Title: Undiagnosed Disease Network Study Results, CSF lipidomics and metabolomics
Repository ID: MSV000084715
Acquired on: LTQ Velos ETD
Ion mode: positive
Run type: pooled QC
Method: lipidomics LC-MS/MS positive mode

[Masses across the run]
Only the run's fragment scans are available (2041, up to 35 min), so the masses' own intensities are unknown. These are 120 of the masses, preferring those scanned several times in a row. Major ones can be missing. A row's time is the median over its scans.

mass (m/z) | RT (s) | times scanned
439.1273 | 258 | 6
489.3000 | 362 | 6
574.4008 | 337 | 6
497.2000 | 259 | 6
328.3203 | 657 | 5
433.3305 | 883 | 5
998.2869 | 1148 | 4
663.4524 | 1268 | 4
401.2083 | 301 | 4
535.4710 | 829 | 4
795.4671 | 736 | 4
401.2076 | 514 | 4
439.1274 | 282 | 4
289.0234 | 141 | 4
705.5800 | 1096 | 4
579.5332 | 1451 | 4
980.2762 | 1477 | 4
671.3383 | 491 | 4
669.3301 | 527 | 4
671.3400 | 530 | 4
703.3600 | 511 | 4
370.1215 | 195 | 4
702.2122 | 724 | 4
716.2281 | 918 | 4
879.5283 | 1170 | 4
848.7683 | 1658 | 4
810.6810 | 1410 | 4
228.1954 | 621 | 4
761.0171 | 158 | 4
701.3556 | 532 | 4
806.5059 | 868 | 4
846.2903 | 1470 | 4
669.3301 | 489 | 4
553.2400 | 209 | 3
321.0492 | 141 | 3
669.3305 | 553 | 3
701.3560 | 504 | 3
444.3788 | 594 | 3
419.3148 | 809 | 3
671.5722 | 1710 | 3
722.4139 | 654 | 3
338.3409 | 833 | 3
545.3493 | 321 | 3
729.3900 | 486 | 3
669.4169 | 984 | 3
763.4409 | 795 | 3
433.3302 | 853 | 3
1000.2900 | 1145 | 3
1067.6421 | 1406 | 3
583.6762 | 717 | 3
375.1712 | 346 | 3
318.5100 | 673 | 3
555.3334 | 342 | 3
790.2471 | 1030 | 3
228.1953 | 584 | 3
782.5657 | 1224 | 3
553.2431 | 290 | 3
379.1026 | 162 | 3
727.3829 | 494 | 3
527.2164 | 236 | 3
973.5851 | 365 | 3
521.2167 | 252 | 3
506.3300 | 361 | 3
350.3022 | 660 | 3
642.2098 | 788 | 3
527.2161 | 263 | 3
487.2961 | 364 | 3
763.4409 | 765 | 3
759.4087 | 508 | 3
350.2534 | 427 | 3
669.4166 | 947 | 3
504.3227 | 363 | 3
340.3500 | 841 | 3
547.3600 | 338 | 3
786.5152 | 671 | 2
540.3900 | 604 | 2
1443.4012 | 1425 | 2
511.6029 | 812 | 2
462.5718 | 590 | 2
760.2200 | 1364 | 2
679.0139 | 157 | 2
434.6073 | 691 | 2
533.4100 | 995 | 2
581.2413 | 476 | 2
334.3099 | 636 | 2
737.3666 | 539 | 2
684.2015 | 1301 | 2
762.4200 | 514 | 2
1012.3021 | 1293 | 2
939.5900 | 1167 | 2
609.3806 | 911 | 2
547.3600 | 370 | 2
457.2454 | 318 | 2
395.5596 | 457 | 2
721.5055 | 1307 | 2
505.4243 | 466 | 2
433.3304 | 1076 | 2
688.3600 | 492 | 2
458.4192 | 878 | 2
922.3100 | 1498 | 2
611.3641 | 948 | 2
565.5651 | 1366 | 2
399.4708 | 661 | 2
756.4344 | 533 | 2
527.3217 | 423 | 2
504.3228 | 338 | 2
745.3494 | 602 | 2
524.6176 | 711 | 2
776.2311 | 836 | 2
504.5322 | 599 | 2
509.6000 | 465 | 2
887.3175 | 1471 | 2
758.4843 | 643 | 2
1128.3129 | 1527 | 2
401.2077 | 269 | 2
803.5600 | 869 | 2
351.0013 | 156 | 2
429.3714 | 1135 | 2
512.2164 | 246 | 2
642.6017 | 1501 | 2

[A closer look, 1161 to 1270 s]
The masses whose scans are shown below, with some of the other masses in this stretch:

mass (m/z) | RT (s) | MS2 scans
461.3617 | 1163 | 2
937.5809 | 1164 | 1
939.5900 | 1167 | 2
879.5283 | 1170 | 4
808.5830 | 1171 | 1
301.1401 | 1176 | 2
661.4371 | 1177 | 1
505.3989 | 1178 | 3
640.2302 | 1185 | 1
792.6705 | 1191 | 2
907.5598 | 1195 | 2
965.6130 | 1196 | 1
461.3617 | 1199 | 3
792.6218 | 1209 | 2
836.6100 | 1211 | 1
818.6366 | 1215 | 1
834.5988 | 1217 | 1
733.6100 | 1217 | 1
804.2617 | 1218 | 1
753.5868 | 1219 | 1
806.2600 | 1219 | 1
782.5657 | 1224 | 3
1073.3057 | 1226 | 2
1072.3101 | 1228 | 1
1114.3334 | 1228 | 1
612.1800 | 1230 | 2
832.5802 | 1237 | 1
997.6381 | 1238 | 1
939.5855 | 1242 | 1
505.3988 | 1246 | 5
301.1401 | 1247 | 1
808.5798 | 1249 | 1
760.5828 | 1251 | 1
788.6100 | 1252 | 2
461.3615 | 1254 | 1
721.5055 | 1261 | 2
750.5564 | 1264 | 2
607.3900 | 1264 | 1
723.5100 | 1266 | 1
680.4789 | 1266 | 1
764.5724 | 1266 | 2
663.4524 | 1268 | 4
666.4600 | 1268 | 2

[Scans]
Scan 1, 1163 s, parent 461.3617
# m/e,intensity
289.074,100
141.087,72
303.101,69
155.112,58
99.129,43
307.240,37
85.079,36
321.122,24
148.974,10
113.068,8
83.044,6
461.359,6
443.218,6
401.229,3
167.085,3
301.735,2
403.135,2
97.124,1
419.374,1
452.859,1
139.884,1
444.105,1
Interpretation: Composition C29H49O4+; not identified further. A better scan would help confirm this. Some main peaks are unassigned, so the spectrum may be mixed.

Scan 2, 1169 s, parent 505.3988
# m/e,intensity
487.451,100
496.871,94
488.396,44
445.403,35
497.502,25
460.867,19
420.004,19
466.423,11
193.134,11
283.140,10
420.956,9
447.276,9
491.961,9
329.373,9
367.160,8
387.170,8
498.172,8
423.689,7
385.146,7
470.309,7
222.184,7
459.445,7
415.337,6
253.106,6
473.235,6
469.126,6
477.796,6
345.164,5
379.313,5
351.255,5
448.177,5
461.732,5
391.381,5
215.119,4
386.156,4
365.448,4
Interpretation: Tentative composition C30H53N2O4+.

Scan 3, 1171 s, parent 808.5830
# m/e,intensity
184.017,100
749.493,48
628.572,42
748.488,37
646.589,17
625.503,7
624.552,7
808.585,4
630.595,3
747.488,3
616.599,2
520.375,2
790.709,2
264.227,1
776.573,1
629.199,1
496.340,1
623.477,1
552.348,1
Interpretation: A weak lead: PC 38:5, C46H82NO8P, [M+H]+. A better scan would help confirm this.

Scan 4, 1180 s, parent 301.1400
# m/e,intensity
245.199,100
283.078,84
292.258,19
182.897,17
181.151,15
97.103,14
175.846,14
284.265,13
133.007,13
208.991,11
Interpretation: Composition C16H22NaO4+; not identified further. Another ion of the same compound would help confirm this.

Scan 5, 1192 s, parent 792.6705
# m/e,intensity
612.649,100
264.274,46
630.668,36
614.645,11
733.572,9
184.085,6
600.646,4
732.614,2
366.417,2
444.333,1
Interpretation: Composition C48H90NO7+; not identified further. A better scan would help confirm this.

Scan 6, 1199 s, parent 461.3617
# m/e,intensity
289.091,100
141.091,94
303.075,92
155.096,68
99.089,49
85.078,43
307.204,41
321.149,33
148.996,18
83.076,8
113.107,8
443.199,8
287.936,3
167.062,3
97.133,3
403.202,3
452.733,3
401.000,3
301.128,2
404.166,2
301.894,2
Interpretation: Composition C29H49O4+; not identified further. A better scan would help confirm this. Some main peaks are unassigned, so the spectrum may be mixed.

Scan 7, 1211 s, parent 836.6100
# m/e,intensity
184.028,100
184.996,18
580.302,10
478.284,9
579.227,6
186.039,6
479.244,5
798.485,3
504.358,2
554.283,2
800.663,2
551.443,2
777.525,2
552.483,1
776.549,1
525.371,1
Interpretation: Tentative composition C44H86NO13+. A better scan would help confirm this. Some main peaks are unassigned, so the spectrum may be mixed.

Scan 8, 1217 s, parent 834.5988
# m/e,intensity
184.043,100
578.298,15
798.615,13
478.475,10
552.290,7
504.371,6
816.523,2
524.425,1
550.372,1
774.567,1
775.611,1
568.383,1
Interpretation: Tentative composition C48H85NO8P+.

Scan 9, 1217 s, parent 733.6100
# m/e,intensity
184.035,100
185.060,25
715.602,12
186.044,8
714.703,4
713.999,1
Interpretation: Tentative composition C42H86O7P+. A better scan would help confirm this. Some main peaks are unassigned, so the spectrum may be mixed.

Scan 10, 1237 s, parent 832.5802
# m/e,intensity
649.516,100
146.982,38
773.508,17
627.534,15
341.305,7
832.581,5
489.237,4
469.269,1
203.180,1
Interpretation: Assigned product ions: 773.508 C43H75NaO8P+, 627.534 C41H71O4+, 146.982 C2H5NaO4P+. A weak lead: PC 38:4, C46H84NO8P, [M+Na]+.

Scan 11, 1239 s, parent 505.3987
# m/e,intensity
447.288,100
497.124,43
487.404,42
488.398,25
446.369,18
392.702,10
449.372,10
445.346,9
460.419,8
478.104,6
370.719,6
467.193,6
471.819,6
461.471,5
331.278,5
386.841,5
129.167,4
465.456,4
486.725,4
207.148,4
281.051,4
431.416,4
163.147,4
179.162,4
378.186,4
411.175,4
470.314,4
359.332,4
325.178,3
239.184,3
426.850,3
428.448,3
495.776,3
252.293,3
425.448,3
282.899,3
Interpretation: Tentative composition C30H53N2O4+. A better scan would help confirm this. Some main peaks are unassigned, so the spectrum may be mixed.

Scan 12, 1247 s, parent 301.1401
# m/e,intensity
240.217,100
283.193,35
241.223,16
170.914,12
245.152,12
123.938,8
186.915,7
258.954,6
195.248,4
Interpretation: Tentative composition C16H22NaO4+. A better scan would help confirm this.

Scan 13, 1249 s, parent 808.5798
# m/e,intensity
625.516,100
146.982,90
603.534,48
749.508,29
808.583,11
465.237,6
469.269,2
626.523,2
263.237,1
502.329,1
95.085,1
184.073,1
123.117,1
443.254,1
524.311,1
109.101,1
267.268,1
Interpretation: Fragment formulas: 749.508 C41H75NaO8P+, 603.534 C39H71O4+, 465.237 C23H39NaO6P+, 146.982 C2H5NaO4P+. Tentative composition C44H84NNaO8P+.

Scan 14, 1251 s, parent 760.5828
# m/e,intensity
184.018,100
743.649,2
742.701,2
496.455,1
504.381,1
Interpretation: Composition C42H83NO8P+; not identified further. A better scan would help confirm this. Some main peaks are unassigned, so the spectrum may be mixed.

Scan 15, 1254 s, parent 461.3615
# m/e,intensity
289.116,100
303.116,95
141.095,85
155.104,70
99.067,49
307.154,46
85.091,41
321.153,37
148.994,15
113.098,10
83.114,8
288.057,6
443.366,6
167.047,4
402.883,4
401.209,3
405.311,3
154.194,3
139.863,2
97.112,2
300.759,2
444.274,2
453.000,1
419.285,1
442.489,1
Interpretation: Composition C29H49O4+; not identified further. A better scan would help confirm this. Some main peaks are unassigned, so the spectrum may be mixed.

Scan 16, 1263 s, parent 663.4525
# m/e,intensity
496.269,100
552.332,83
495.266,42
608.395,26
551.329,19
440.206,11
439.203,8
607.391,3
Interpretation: Assigned ions: 551.329 C34H48O4P+, 495.266 C30H40O4P+. [M+H]+ of C42H63O4P; best candidate, uncertain: Tris(2,4-di-tert-butylphenyl)phosphate, CC(C)(C)c1ccc(OP(=O)(Oc2ccc(C(C)(C)C)cc2C(C)(C)C)Oc2ccc(C(C)(C)C)cc2C(C)(C)C)c(C(C)(C)C)c1.

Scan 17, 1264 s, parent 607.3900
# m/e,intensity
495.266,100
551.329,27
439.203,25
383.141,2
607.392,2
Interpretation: Ion C38H56O4P+, likely [M+H]+ of C38H55O4P; structure open. Class: Organic phosphoric acids and derivatives.
Chance of each structure for C38H55O4P [M+H]+: CC(C)(C)c1ccc(OP(=O)(Oc2ccc(C(C)(C)C)cc2C(C)(C)C)Oc2ccc(C(C)(C)C)cc2C(C)(C)C)cc1 (in silico): 16%; (2-tert-butylphenyl) bis(2,4-ditert-butylphenyl) phosphate, CC(C)(C)c1ccc(OP(=O)(Oc2ccccc2C(C)(C)C)Oc2ccc(C(C)(C)C)cc2C(C)(C)C)c(C(C)(C)C)c1: 4%; other: 80%

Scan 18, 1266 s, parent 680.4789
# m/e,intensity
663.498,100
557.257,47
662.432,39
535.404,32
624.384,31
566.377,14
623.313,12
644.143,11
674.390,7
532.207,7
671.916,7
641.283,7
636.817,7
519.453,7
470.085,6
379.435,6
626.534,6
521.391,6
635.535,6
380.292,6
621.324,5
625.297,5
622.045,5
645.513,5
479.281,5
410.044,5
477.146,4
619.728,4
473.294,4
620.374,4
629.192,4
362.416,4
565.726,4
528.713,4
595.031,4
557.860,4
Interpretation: Tentative composition C42H67NO4P+. Another ion of the same compound would help confirm this.

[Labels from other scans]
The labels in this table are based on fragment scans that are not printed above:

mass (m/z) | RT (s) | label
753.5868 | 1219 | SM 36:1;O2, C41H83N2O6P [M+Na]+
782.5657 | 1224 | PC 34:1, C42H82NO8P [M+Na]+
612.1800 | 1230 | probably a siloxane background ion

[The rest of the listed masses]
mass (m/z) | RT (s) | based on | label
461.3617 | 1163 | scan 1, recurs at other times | probably C29H49O4+ (the spectrum may be mixed) (perhaps background, or a peak's tail)
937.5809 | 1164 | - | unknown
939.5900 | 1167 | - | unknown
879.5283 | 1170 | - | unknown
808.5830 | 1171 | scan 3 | tentatively PC 38:5, C46H82NO8P [M+H]+
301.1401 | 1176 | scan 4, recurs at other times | probably C16H22NaO4+ (perhaps background, or a peak's tail)
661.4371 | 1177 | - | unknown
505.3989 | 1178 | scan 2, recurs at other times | tentatively C30H53N2O4+ (perhaps background, or a peak's tail)
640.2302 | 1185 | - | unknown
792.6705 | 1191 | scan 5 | probably C48H90NO7+
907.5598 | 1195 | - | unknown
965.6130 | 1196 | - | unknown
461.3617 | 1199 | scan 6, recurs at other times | probably C29H49O4+ (the spectrum may be mixed) (perhaps background, or a peak's tail)
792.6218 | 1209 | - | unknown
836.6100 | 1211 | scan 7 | tentatively C44H86NO13+ (the spectrum may be mixed)
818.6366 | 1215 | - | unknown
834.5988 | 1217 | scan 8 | tentatively C48H85NO8P+
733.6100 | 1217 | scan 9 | tentatively C42H86O7P+ (the spectrum may be mixed)
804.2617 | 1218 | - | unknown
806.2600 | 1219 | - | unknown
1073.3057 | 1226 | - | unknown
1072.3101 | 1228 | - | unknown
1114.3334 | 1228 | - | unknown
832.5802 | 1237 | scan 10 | tentatively PC 38:4, C46H84NO8P [M+Na]+
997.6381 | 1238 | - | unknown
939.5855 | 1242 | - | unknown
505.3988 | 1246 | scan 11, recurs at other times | tentatively C30H53N2O4+ (the spectrum may be mixed) (perhaps background, or a peak's tail)
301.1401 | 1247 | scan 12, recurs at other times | tentatively C16H22NaO4+ (perhaps background, or a peak's tail)
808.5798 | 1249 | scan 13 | tentatively C44H84NNaO8P+
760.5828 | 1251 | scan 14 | probably C42H83NO8P+ (the spectrum may be mixed)
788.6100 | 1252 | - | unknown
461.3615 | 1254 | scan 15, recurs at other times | probably C29H49O4+ (the spectrum may be mixed) (perhaps background, or a peak's tail)
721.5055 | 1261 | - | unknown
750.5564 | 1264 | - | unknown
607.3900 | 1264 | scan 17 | probably C38H55O4P [M+H]+
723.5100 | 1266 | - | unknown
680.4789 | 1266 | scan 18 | tentatively C42H67NO4P+
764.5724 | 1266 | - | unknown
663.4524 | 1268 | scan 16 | tentatively Tris(2,4-di-tert-butylphenyl)phosphate, C42H63O4P [M+H]+, usually a lab contaminant
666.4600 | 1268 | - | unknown